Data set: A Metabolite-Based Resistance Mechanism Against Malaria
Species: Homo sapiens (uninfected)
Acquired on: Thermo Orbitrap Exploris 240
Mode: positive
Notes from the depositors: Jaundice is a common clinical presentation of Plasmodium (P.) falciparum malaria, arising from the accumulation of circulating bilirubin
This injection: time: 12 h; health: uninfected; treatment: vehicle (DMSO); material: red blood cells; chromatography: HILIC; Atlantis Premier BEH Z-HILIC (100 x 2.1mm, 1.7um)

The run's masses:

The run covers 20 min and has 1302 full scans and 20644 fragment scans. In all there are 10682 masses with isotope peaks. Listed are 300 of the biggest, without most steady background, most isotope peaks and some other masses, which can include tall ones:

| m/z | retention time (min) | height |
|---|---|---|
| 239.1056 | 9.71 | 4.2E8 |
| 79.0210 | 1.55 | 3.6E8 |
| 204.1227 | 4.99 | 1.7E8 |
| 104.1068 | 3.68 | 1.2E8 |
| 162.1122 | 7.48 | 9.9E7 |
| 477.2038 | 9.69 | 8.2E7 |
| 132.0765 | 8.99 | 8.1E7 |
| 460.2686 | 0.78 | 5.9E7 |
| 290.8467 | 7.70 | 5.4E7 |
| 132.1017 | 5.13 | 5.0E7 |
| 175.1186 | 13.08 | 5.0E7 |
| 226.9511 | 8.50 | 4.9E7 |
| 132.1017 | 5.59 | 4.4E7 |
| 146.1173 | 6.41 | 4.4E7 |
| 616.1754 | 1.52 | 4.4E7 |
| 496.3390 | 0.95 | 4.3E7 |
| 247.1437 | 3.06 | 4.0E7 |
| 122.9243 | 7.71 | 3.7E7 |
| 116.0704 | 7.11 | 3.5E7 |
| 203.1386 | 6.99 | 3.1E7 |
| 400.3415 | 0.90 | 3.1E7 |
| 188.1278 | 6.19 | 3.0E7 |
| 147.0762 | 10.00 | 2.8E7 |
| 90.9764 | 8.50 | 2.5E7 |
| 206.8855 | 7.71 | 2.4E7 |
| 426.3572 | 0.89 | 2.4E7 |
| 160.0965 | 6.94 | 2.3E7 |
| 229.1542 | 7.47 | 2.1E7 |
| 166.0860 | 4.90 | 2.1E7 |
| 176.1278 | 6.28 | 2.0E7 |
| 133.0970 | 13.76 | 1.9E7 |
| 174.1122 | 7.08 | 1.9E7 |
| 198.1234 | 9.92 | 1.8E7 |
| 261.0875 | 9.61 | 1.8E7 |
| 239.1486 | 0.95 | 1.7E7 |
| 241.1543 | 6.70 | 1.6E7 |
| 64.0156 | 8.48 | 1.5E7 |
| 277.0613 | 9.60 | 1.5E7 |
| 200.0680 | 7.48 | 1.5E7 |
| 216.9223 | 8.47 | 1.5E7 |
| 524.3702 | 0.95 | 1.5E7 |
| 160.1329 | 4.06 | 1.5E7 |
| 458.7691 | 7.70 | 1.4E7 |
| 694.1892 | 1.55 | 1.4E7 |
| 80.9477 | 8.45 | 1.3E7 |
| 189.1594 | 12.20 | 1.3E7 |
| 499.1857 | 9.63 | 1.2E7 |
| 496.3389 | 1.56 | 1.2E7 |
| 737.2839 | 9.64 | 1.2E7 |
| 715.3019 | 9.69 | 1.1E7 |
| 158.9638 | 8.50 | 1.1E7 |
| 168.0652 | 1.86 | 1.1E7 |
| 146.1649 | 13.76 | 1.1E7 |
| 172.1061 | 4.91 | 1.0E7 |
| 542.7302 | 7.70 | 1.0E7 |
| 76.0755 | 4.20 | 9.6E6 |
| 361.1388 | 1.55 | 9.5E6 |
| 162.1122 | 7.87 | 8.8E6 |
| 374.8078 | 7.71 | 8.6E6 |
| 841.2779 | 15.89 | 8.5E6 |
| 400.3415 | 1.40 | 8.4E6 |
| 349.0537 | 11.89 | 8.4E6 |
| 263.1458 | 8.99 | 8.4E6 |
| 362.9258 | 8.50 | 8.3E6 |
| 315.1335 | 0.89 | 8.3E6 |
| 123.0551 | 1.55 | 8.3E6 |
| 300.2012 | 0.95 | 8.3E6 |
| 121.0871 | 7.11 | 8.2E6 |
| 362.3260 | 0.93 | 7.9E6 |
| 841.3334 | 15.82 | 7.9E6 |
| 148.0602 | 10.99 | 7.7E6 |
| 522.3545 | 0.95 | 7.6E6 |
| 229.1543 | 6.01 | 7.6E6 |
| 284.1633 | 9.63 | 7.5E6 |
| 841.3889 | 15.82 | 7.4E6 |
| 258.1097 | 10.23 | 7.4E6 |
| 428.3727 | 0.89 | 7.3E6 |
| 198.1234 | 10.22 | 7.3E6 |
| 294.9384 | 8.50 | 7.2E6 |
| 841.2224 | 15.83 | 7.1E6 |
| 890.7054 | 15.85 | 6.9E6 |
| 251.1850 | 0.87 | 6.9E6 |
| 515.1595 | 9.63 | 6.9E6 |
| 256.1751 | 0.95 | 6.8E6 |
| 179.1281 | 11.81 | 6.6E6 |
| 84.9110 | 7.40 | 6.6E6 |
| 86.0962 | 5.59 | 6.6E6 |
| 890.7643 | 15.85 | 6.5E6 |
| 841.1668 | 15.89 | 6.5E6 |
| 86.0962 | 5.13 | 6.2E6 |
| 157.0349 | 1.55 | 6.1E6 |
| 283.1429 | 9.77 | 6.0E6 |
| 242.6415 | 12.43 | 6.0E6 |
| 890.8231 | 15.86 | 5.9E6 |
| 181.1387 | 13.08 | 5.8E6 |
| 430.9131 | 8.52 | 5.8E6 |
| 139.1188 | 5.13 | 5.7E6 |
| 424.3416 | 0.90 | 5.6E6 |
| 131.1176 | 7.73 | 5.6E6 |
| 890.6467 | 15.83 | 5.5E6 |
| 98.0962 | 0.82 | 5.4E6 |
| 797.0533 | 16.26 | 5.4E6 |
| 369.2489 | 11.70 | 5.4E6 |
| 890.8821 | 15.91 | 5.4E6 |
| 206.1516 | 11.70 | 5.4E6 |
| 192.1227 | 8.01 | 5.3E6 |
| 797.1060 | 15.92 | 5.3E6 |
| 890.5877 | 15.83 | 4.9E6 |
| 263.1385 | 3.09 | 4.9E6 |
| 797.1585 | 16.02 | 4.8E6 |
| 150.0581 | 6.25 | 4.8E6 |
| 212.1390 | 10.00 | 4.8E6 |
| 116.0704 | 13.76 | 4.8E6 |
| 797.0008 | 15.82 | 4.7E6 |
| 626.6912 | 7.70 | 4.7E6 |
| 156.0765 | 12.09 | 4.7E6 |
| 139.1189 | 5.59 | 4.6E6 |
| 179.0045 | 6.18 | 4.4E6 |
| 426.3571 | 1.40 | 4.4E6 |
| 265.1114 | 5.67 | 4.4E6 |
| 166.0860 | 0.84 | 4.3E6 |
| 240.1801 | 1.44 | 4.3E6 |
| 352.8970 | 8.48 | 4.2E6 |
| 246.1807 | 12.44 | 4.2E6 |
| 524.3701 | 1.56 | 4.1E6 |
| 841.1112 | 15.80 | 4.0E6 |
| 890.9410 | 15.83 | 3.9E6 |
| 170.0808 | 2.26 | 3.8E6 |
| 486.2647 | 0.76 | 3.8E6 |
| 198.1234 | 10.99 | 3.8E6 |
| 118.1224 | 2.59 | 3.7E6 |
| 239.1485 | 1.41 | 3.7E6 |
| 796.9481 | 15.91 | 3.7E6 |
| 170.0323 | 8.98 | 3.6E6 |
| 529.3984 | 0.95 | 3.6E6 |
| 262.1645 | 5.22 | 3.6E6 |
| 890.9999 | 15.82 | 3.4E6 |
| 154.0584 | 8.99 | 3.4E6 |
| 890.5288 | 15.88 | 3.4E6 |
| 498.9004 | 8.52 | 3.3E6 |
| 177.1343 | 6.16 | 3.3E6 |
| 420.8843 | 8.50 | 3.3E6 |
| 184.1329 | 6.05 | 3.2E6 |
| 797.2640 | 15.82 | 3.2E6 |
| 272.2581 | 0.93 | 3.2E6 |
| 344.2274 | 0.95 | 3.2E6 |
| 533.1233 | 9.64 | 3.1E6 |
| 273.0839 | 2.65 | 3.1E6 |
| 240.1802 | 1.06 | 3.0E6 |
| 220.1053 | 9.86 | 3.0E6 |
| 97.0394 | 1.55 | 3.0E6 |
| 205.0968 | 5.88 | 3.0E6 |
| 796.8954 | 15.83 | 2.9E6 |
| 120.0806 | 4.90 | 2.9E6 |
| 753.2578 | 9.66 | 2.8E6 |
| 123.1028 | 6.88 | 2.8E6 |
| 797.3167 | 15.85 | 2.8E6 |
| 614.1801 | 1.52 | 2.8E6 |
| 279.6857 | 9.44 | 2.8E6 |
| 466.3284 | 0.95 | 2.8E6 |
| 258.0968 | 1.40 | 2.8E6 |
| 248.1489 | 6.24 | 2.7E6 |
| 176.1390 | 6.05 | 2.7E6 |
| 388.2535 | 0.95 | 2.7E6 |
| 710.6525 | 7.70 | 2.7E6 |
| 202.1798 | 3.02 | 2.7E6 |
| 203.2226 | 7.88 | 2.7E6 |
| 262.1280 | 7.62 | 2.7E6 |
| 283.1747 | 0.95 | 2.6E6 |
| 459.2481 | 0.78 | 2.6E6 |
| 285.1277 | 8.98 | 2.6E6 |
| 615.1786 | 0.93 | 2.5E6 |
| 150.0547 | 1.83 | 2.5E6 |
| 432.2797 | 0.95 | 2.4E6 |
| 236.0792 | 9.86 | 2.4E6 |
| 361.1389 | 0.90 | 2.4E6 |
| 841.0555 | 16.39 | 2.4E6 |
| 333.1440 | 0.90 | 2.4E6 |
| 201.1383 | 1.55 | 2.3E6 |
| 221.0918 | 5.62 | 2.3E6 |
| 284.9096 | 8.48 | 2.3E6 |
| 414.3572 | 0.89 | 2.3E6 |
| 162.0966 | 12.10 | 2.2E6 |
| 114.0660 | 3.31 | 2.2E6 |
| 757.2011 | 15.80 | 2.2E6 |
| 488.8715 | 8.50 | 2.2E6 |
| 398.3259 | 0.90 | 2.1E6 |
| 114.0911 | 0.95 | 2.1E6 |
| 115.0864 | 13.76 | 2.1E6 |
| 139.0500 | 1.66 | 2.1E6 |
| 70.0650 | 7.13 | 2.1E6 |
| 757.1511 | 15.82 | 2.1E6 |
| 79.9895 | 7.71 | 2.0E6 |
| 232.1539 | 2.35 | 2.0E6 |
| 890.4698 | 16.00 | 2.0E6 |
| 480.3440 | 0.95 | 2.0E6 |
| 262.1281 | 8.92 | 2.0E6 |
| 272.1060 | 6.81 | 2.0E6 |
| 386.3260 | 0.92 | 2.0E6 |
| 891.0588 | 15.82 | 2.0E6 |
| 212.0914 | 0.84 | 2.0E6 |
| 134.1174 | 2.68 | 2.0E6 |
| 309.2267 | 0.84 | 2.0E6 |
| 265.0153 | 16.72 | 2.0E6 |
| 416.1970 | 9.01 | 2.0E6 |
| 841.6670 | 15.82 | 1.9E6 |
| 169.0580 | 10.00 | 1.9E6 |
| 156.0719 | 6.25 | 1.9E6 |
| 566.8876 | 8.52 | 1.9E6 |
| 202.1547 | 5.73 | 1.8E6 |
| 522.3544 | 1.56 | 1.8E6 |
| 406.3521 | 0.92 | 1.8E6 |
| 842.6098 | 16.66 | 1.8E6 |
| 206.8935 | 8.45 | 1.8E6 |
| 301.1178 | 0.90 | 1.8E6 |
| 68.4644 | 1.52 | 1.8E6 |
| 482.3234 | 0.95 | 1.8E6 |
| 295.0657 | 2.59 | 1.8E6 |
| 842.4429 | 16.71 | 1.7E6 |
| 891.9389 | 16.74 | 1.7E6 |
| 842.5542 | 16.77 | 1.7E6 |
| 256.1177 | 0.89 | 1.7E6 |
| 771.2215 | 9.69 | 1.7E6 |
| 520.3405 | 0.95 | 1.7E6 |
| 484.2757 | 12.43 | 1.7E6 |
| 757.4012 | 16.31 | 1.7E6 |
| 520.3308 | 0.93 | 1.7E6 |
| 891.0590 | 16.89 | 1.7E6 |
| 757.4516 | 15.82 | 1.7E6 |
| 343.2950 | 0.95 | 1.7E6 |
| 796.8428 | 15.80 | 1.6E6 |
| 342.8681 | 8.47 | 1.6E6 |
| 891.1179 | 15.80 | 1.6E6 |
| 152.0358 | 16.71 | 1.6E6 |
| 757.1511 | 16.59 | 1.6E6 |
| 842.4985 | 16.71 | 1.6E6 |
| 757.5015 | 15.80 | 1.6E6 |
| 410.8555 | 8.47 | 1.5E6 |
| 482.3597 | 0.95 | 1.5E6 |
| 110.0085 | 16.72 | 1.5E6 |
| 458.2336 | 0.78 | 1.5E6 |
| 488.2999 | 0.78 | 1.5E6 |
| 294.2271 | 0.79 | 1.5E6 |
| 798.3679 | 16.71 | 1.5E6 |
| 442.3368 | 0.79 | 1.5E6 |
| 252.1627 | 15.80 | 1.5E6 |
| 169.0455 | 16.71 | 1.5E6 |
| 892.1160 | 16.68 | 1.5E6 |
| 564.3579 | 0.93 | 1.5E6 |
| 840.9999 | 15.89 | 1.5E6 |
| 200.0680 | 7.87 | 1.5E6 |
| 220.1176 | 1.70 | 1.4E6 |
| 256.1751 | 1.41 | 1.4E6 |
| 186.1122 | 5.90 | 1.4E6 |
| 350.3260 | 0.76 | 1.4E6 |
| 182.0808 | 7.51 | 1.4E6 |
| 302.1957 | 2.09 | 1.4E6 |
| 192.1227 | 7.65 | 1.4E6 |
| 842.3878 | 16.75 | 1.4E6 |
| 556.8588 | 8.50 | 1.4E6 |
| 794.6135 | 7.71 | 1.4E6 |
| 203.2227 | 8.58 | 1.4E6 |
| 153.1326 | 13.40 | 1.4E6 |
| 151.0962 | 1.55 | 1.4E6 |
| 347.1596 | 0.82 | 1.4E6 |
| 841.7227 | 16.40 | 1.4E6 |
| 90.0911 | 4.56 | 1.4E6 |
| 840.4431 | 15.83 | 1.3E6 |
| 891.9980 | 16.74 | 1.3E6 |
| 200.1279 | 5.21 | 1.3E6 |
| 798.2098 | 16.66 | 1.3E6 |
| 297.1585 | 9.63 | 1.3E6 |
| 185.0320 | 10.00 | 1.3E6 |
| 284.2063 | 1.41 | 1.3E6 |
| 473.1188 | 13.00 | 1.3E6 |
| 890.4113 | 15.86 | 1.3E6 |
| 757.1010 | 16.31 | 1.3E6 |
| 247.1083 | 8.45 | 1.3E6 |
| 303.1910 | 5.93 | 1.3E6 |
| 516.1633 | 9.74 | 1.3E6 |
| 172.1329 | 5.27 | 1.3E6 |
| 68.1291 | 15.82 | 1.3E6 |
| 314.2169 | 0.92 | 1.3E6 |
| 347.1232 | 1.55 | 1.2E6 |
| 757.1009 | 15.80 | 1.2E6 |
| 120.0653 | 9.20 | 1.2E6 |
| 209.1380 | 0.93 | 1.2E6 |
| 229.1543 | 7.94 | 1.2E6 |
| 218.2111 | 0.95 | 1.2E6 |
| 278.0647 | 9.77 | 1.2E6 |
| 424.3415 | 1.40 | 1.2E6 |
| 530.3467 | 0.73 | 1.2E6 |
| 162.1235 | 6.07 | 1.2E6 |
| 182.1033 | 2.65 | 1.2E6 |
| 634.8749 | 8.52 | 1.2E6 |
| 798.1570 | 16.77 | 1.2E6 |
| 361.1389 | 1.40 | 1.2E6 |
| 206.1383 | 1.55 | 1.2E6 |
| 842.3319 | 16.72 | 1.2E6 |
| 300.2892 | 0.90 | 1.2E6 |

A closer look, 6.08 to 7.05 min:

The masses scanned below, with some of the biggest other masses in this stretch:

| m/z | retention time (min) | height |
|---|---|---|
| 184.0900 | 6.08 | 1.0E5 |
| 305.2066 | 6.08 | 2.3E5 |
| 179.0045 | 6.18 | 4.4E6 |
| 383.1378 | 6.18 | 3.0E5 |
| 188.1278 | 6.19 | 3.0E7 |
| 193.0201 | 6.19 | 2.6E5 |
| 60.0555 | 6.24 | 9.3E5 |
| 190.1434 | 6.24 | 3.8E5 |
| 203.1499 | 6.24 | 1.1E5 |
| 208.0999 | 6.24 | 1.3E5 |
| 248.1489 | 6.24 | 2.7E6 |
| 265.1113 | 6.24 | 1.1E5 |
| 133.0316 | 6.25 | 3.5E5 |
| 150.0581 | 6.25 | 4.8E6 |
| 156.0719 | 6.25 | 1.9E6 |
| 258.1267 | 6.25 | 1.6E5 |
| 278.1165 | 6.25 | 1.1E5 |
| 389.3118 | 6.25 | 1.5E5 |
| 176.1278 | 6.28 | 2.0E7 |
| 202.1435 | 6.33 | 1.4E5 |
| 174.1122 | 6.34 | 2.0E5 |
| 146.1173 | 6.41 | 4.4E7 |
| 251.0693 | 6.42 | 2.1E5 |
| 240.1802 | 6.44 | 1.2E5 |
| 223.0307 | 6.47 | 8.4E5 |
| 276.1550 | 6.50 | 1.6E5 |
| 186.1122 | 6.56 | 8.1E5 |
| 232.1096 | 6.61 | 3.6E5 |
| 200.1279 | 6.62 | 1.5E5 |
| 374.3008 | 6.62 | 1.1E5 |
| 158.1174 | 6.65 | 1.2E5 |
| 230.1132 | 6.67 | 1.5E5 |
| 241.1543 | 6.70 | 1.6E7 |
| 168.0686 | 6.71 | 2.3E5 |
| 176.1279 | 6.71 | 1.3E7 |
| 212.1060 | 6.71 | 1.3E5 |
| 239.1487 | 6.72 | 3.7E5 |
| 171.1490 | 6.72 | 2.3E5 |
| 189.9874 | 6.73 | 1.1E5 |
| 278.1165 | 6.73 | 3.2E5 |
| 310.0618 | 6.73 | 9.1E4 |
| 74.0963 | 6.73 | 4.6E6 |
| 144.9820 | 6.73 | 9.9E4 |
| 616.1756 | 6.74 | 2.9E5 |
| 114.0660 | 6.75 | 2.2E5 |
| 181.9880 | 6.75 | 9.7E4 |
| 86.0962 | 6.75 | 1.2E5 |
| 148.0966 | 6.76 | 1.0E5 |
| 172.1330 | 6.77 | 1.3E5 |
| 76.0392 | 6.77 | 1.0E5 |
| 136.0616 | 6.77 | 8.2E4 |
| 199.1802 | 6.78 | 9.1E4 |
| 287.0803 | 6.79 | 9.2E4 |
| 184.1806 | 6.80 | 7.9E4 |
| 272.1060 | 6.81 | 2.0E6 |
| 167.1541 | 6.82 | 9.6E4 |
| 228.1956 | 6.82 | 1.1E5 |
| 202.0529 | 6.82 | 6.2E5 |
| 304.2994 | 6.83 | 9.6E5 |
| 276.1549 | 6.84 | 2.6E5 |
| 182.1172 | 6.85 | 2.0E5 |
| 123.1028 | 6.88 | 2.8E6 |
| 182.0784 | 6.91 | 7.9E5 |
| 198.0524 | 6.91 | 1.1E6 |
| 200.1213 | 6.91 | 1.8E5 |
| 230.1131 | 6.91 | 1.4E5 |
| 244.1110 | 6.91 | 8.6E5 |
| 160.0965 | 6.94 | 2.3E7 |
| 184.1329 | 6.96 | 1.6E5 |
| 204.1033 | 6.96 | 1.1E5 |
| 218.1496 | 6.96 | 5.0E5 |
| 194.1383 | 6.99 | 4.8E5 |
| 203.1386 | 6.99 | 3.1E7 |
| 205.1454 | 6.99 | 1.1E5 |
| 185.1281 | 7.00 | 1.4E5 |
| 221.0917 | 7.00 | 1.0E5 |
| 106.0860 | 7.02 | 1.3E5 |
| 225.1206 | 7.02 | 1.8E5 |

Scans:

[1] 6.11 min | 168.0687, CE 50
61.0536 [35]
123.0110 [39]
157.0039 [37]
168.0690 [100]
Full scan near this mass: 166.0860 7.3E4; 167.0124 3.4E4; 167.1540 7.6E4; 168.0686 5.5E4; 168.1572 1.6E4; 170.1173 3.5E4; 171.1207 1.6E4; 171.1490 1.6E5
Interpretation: The ion is C5H14NO3S+. This scan alone may not settle the call.

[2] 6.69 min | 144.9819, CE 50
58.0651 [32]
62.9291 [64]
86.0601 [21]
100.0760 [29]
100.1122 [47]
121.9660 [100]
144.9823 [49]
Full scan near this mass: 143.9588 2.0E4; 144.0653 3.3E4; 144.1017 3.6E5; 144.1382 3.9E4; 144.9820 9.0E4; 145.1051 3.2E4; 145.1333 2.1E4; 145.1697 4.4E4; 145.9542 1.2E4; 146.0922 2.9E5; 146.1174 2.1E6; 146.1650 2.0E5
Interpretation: Likely inorganic or metal-containing ion. This scan alone may not settle the call. Estimated probability 0.78. The spectrum may be mixed.

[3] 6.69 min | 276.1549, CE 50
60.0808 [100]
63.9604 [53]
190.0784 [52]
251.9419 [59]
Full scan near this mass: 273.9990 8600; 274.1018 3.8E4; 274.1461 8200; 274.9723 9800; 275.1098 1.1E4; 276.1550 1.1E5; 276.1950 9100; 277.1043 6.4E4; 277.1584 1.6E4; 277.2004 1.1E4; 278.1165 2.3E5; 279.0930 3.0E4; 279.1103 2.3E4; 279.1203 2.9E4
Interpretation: The ion is C11H22N3O5+. This scan alone may not settle the call. Some main peaks are unassigned, so the spectrum may be mixed.

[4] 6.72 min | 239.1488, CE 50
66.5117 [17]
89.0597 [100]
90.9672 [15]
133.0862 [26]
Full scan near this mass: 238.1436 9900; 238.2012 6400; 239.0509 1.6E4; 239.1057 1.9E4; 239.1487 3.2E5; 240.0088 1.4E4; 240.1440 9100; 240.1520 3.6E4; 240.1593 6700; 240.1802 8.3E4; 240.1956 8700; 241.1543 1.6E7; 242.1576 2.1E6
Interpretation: The ion is C10H23O6+. Estimated probability 0.93.
Candidates for C10H22O6 [M+H]+, with the chance of each:
pentaethylene glycol, OCCOCCOCCOCCOCCO (0.44)
something else (0.56)
Peak formulas, by exact mass:
133.0862 = C6H13O3+ (C4H10O3 lost)
89.0597 = C4H9O2+ (C6H14O4 lost)

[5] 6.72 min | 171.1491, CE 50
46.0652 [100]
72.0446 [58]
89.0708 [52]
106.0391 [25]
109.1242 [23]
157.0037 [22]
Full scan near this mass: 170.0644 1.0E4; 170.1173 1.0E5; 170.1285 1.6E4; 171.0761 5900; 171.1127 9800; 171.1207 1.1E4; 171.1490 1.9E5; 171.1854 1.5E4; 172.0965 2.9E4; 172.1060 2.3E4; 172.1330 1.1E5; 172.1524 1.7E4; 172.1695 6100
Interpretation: [M+H]+ of C9H18N2O, probably 3-Cyclohexyl-1,1-dimethylurea, CN(C)C(=O)NC1CCCCC1. Estimated probability 0.87. Class: Organic carbonic acids and derivatives.
Candidates for C9H18N2O [M+H]+, with the chance of each:
3-Cyclohexyl-1,1-dimethylurea, CN(C)C(=O)NC1CCCCC1 (0.87)
something else (0.13)
Peak formulas, by exact mass:
89.0708 = C3H9N2O+ (C6H10 lost)
72.0446 = C3H6NO+ (C6H13N lost)
46.0652 = C2H8N+ (C7H11NO lost)

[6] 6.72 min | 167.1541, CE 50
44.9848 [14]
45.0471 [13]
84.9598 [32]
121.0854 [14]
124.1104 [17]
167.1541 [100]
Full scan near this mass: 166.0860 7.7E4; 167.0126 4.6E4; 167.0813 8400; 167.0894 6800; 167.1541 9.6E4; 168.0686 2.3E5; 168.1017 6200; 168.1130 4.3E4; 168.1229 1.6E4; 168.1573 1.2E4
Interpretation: Tentative composition C10H19N2+. This ion alone may not settle the call.

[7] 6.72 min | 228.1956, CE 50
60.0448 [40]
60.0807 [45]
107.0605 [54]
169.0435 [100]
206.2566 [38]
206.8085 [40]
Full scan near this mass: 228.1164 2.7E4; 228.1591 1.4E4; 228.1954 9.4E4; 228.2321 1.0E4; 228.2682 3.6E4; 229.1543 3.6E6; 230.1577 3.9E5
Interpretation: Tentative composition C13H26NO2+.

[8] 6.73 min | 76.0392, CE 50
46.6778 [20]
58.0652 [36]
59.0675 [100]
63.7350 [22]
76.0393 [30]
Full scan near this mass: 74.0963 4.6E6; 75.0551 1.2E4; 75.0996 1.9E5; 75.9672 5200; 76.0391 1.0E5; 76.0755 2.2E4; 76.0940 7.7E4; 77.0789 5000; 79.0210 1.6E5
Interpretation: Tentative composition C2H6NO2+. Some main peaks are unassigned, so the spectrum may be mixed. The spectrum may be mixed.

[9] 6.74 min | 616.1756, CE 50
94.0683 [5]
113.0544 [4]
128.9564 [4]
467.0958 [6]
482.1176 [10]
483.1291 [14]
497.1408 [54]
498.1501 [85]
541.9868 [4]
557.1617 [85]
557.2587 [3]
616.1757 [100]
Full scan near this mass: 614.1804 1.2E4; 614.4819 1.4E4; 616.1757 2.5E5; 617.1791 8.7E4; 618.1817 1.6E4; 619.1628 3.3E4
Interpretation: Candidate ion formulas, none certain: C24H36NNaO14P+, score 0.28. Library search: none.

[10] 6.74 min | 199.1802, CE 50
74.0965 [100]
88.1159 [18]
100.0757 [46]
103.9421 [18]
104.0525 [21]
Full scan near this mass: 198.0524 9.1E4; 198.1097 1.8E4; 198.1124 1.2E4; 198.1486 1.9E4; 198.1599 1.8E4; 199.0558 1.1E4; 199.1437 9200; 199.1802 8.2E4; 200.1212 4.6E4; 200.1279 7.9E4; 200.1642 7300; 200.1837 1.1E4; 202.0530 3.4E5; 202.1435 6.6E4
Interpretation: Ion C11H23N2O+, likely [M+H]+ of C11H22N2O; structure open. Estimated probability 0.72. Class: Organic carbonic acids and derivatives.
Candidates for C11H22N2O [M+H]+, with the chance of each:
3-cyclohexyl-1,1-diethylurea, CCN(CC)C(=O)NC1CCCCC1 (0.37)
something else (0.63)
Peak formulas, by exact mass:
100.0757 = C5H10NO+ (C6H13N lost)
74.0965 = C4H12N+ (C7H11NO lost)

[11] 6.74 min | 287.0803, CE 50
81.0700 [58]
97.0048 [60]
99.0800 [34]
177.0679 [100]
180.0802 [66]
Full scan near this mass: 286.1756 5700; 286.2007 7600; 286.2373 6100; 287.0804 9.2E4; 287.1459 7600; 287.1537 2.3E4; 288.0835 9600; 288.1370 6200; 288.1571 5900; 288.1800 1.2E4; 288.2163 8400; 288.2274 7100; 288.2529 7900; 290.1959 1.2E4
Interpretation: Ion C9H21O6P2+, likely [M+H]+ of C9H20O6P2; structure open. Estimated probability 0.70.
Candidates for C9H20O6P2 [M+H]+, with the chance of each:
CCC1(COP(C)(=O)OC)COP(C)(=O)OC1 (0.38)
something else (0.62)
Peak formulas, by exact mass:
177.0679 = C7H14O3P+ (C2H7O3P lost)
99.0800 = C6H11O+ (C3H10O5P2 lost)
97.0048 = CH6O3P+ (C8H15O3P lost)
81.0700 = C6H9+

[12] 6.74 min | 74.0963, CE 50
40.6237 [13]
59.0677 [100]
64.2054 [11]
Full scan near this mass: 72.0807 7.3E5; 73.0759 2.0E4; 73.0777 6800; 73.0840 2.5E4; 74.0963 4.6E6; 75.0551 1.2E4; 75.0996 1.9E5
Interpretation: Tentative composition C4H12N+. This scan alone may not settle the call. Some main peaks are unassigned, so the spectrum may be mixed.

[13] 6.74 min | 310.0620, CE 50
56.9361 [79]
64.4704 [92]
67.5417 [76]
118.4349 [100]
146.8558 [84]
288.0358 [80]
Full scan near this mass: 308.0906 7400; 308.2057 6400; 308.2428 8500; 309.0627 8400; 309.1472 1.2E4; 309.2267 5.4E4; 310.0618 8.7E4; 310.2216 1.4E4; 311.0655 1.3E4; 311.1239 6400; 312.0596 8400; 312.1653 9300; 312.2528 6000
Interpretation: The ion is C11H17KN3O3S+. This ion alone may not settle the call. Some main peaks are unassigned, so the spectrum may be mixed.

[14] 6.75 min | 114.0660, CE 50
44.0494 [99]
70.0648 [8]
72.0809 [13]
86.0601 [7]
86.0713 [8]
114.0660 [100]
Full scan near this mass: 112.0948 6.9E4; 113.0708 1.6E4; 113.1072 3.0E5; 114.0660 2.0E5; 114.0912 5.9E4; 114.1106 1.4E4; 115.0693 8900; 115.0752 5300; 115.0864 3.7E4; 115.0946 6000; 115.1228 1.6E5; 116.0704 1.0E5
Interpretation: [M+H]+ of C4H7N3O, probably Creatinine, CN1CC(=O)NC1=N. Estimated probability 0.87. Class: Carboxylic acids and derivatives.
Candidates for C4H7N3O [M+H]+, with the chance of each:
Creatinine, CN1CC(=O)NC1=N (0.87)
something else (0.13)
Peak formulas, by exact mass:
114.0660 = C4H8N3O+ (precursor)
86.0713 = C3H8N3+ (CO lost)
44.0494 = C2H6N+ (C2H2N2O lost)

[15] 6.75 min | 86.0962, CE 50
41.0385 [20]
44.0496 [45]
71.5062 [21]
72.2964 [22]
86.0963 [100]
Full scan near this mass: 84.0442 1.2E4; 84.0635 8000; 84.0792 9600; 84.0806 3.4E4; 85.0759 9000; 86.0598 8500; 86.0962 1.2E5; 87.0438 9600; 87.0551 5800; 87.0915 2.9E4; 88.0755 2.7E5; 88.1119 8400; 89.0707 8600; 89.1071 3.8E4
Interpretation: The ion is C5H12N+. Possibly formed in the source. Estimated probability 0.99.
Peak formulas, by exact mass:
86.0963 = C5H12N+ (precursor)
44.0496 = C2H6N+ (C3H6 lost)
41.0385 = C3H5+ (C2H7N lost)

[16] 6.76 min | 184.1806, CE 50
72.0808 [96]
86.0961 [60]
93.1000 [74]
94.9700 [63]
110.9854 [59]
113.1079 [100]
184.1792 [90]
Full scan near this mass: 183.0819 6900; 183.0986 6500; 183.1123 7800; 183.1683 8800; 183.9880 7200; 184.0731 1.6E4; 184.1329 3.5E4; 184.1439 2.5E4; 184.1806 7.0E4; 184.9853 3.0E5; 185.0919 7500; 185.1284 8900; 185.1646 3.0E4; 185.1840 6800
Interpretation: Tentative composition C10H22N3+. Estimated probability 0.77. The spectrum may be mixed.
Candidates for C10H21N3 [M+H]+, with the chance of each:
2-propylimino-N-(2-propyliminoethyl)ethanamine, CCCN=CCNCC=NCCC (0.11)
N-(2-piperazin-2-ylethyl)butan-2-imine, CCC(C)=NCCC1CNCCN1 (0.04)
something else (0.85)
Peak formulas, by exact mass:
184.1792 = C10H22N3+ (precursor)
113.1079 = C6H13N2+ (C4H9N lost)
86.0961 = C5H12N+ (C5H10N2 lost)
72.0808 = C4H10N+ (C6H12N2 lost)

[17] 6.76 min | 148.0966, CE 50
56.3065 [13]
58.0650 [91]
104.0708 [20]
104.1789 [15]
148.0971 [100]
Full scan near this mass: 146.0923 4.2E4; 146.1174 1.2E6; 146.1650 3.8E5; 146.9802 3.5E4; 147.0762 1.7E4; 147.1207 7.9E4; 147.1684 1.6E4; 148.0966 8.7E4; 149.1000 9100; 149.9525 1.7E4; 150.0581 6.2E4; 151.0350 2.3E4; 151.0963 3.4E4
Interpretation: The ion is C6H14NO3+. Estimated probability 1.00.
Peak formulas, by exact mass:
148.0971 = C6H14NO3+ (precursor)
104.0708 = C4H10NO2+ (C2H4O lost)
58.0650 = C3H8N+ (C3H6O3 lost)

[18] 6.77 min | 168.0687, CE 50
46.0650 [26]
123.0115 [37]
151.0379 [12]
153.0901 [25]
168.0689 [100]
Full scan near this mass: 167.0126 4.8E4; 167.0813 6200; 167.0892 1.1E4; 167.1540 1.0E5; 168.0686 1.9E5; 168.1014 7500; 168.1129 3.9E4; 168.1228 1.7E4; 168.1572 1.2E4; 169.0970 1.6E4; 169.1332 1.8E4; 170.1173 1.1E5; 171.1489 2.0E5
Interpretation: Ion C5H14NO3S+, likely [M+H]+ of C5H13NO3S; structure open. Estimated probability 0.70.
Candidates for C5H13NO3S [M+H]+, with the chance of each:
N-ethyl-3-hydroxypropane-1-sulfonamide, CCNS(=O)(=O)CCCO (0.10)
(2-amino-2-methylpropyl) methanesulfonate, CC(C)(N)COS(C)(=O)=O (0.04)
something else (0.86)
Peak formulas, by exact mass:
168.0689 = C5H14NO3S+ (precursor)
123.0115 = C3H7O3S+ (C2H7N lost)
46.0650 = C2H8N+ (C3H6O3S lost)

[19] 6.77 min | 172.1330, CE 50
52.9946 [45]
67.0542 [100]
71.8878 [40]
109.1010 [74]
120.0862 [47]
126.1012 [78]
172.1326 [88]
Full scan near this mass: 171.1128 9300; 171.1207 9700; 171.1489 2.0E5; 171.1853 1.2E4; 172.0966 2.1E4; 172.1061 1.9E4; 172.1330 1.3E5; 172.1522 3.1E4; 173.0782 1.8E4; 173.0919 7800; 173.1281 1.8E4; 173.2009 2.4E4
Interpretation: The ion is C9H18NO2+. This scan alone may not settle the call.

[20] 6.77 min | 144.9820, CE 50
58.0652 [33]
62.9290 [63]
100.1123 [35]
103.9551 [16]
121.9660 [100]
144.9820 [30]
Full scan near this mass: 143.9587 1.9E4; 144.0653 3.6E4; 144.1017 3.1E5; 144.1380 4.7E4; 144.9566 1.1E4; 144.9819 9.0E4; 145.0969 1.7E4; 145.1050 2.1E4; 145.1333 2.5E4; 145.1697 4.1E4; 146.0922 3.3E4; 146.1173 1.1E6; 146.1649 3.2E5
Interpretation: Likely inorganic or metal-containing ion. Estimated probability 0.65. The spectrum may be mixed.

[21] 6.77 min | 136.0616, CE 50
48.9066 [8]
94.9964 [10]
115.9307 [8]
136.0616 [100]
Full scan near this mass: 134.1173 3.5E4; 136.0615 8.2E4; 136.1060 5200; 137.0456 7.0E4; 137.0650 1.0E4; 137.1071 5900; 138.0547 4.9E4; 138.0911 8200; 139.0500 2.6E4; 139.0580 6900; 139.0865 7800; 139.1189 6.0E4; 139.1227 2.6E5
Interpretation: Tentative composition C5H6N5+.

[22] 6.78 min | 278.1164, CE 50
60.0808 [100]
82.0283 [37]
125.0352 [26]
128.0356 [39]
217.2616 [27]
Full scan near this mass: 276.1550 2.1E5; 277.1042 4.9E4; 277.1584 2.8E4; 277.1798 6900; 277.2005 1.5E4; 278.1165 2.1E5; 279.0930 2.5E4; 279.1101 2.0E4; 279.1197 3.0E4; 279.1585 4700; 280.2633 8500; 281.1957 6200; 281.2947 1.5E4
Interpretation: Tentative composition C10H20N3O4S+. This scan alone may not settle the call. Estimated probability 0.75.
Peak formulas, by exact mass:
125.0352 = C5H5N2O2+
82.0283 = C4H4NO+ (C6H16N2O3S lost)
60.0808 = C3H10N+

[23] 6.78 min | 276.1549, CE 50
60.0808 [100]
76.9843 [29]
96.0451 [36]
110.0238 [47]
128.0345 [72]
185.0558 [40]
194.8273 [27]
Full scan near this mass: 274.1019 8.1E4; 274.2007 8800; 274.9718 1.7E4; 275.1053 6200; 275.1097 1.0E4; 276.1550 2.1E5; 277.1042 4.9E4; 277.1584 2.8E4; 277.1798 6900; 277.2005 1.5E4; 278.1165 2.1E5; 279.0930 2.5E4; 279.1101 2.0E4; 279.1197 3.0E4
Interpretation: Tentative composition C11H22N3O5+. This scan alone may not settle the call. Estimated probability 0.81.
Peak formulas, by exact mass:
128.0345 = C5H6NO3+ (C6H16N2O2 lost)
110.0238 = C5H4NO2+
96.0451 = C5H6NO+ (C6H16N2O4 lost)
60.0808 = C3H10N+

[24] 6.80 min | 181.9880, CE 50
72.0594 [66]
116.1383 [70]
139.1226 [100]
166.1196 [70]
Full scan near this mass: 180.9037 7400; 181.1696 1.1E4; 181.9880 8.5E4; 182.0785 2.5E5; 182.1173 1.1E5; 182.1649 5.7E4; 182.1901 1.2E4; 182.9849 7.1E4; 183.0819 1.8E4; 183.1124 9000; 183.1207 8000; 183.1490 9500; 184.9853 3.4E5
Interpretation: Likely inorganic or metal-containing ion. This scan alone may not settle the call. Estimated probability 0.78. The spectrum may be mixed.

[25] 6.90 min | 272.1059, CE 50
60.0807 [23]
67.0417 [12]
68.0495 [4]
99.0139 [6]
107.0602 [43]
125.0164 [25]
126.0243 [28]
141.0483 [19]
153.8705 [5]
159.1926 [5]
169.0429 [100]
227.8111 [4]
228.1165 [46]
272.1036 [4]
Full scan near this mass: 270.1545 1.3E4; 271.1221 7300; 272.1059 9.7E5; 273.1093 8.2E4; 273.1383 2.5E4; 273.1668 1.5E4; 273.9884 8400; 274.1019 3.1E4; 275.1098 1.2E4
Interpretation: The ion is C11H18N3O3S+. Estimated probability 1.00. Class: Carboxylic acids and derivatives.
Peak formulas, by exact mass:
272.1036 = C11H18N3O3S+ (precursor)
228.1165 = C10H18N3OS+ (CO2 lost)
169.0429 = C7H9N2OS+ (C4H9NO2 lost)
141.0483 = C6H9N2S+ (C5H9NO3 lost)
126.0243 = C5H6N2S+•
125.0164 = C5H5N2S+ (C6H13NO3 lost)
107.0602 = C6H7N2+ (C5H11NO3S lost)
68.0495 = C4H6N+
60.0807 = C3H10N+

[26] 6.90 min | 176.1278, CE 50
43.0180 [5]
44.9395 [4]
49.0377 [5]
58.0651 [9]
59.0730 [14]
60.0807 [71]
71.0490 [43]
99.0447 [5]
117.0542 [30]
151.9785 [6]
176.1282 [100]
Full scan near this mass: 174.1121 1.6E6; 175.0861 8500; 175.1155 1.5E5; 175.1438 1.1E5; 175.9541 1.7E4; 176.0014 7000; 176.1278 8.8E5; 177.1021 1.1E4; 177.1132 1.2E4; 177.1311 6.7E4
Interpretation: Level 3: related to the [M]+ ion of 5-Aminovaleric acid betaine, C[N+](C)(C)CCCCC(=O)O, with +O (+15.9949 Da). Ion formula C8H18NO3+. Most simply an extra oxygen (hydroxylated or oxidized form), position undetermined. The formula is firmer than the structure.
Peak formulas, by exact mass:
176.1282 = C8H18NO3+ (precursor)
117.0542 = C5H9O3+ (C3H9N lost)
99.0447 = C5H7O2+
71.0490 = C4H7O+ (C4H11NO2 lost)
60.0807 = C3H10N+ (C5H8O3 lost)
58.0651 = C3H8N+ (C5H10O3 lost)
43.0180 = C2H3O+ (C6H15NO2 lost)

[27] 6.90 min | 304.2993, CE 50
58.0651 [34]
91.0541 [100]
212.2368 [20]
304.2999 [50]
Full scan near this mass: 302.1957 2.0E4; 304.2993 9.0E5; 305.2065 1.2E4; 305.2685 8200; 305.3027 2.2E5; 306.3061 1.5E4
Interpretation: Benzododecinium, CCCCCCCCCCCC[N+](C)(C)Cc1ccccc1 or a close isomer (C21H38N, [M]+). Estimated probability 0.97. Class: Benzene and substituted derivatives.
Peak formulas, by exact mass:
304.2999 = C21H38N+ (precursor)
212.2368 = C14H30N+ (C7H8 lost)
91.0541 = C7H7+
58.0651 = C3H8N+

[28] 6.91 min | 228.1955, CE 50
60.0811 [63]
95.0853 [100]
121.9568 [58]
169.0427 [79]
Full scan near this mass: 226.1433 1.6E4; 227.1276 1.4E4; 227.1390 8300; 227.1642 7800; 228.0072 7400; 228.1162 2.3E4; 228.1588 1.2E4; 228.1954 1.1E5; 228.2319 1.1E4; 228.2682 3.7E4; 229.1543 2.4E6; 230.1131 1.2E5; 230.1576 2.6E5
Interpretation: The ion is C13H26NO2+. Estimated probability 0.98.
Peak formulas, by exact mass:
95.0853 = C7H11+ (C6H15NO2 lost)
60.0811 = C3H10N+ (C10H16O2 lost)

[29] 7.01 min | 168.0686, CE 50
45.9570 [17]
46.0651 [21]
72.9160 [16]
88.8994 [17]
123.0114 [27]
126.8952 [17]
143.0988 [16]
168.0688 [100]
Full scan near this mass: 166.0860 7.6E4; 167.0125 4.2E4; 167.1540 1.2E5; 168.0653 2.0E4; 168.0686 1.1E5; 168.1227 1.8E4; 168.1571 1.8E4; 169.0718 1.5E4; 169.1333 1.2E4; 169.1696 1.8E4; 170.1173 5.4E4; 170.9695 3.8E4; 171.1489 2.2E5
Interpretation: The ion is C5H14NO3S+. This scan alone may not settle the call.

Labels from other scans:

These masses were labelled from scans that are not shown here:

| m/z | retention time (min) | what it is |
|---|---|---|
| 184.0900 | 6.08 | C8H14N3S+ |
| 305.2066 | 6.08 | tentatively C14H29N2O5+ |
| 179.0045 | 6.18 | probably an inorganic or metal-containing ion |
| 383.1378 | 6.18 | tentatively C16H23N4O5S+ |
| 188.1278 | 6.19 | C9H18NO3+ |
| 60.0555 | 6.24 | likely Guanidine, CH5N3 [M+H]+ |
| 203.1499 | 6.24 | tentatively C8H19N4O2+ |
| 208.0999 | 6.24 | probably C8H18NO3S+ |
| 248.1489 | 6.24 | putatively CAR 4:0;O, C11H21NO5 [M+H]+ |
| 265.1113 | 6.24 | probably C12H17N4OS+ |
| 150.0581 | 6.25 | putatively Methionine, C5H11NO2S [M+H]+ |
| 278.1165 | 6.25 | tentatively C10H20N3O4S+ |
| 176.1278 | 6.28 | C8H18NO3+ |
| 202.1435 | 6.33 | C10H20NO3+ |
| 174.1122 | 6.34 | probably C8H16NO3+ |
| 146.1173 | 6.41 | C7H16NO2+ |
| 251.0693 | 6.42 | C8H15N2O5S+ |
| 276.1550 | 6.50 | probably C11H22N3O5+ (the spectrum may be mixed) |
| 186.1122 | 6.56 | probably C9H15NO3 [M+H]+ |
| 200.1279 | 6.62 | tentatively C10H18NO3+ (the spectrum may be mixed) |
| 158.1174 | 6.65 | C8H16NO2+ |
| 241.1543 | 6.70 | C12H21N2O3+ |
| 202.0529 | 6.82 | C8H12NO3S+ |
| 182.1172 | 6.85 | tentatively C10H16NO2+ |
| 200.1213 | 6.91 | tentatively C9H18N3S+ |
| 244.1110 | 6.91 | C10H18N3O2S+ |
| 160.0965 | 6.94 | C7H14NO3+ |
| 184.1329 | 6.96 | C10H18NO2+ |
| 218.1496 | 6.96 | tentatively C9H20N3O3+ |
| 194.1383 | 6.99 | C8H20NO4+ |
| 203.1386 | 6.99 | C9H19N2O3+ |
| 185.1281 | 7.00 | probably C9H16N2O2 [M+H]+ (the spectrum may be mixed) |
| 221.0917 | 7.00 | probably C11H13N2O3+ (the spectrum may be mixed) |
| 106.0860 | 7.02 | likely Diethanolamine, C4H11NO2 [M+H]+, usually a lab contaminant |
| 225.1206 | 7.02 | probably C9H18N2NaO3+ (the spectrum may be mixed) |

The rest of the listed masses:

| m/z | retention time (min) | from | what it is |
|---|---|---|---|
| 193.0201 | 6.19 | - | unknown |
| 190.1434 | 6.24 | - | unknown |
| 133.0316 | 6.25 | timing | probably [M+H-NH3]+ of the molecule that gives 150.0581 (putatively Methionine) |
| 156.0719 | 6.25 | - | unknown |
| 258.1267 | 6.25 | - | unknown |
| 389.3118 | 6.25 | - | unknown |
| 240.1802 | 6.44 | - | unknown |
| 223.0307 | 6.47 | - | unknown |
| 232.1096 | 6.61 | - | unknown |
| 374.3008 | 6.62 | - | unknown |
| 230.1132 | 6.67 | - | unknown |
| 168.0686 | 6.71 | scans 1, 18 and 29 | probably C5H13NO3S [M+H]+ |
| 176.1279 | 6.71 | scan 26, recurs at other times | C8H18NO3+ (perhaps background, or a peak's tail) |
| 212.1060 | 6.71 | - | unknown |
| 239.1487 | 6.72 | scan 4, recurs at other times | C10H23O6+ (perhaps background, or a peak's tail) |
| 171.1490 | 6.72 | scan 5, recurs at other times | likely 3-Cyclohexyl-1,1-dimethylurea, C9H18N2O [M+H]+ (perhaps background, or a peak's tail) |
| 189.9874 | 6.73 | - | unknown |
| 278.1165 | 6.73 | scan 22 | tentatively C10H20N3O4S+ |
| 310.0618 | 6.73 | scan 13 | probably C11H17KN3O3S+ (the spectrum may be mixed) |
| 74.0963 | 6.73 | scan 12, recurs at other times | tentatively C4H12N+ (the spectrum may be mixed) (perhaps background, or a peak's tail) |
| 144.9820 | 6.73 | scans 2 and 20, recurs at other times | probably an inorganic or metal-containing ion (perhaps background, or a peak's tail) |
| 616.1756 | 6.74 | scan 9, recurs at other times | unknown (perhaps background, or a peak's tail) |
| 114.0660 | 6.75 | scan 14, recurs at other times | likely Creatinine, C4H7N3O [M+H]+ (perhaps background, or a peak's tail) |
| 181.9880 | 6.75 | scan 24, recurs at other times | probably an inorganic or metal-containing ion (perhaps background, or a peak's tail) |
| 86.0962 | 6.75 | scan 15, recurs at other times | C5H12N+ (perhaps background, or a peak's tail) |
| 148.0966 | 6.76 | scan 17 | C6H14NO3+ |
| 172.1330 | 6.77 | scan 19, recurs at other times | probably C9H18NO2+ (perhaps background, or a peak's tail) |
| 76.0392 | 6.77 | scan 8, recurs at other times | tentatively C2H6NO2+ (the spectrum may be mixed) (perhaps background, or a peak's tail) |
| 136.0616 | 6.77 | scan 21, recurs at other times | tentatively C5H6N5+ (perhaps background, or a peak's tail) |
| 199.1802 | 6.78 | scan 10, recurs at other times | probably C11H22N2O [M+H]+ (perhaps background, or a peak's tail) |
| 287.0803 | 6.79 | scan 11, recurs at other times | probably C9H20O6P2 [M+H]+ (perhaps background, or a peak's tail) |
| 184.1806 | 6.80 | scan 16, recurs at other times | tentatively C10H22N3+ (the spectrum may be mixed) (perhaps background, or a peak's tail) |
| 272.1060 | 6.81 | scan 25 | C11H18N3O3S+ |
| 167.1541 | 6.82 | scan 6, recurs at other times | tentatively C10H19N2+ (perhaps background, or a peak's tail) |
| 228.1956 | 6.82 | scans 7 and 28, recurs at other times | tentatively C13H26NO2+ (perhaps background, or a peak's tail) |
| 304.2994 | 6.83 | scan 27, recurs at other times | Benzododecinium or an isomer, C21H38N [M]+, usually a lab contaminant (perhaps background, or a peak's tail) |
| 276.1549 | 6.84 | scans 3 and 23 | probably C11H22N3O5+ (the spectrum may be mixed) |
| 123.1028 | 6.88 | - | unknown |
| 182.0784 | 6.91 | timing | probably [M+Na]+ of the molecule that gives 160.0965 (C7H13NO3) |
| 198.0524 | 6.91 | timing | probably [M+K]+ of the molecule that gives 160.0965 (C7H13NO3) |
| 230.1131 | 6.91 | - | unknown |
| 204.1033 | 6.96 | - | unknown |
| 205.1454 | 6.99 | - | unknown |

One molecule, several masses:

- At 6.25 min, 2 masses probably come from one molecule, putatively Methionine (C5H11NO2S): 150.0581 [M+H]+ and 133.0316 [M+H-NH3]+.
- At 6.94 min, 3 masses probably come from one molecule, C7H13NO3: 160.0965 [M+H]+, 182.0784 [M+Na]+ and 198.0524 [M+K]+.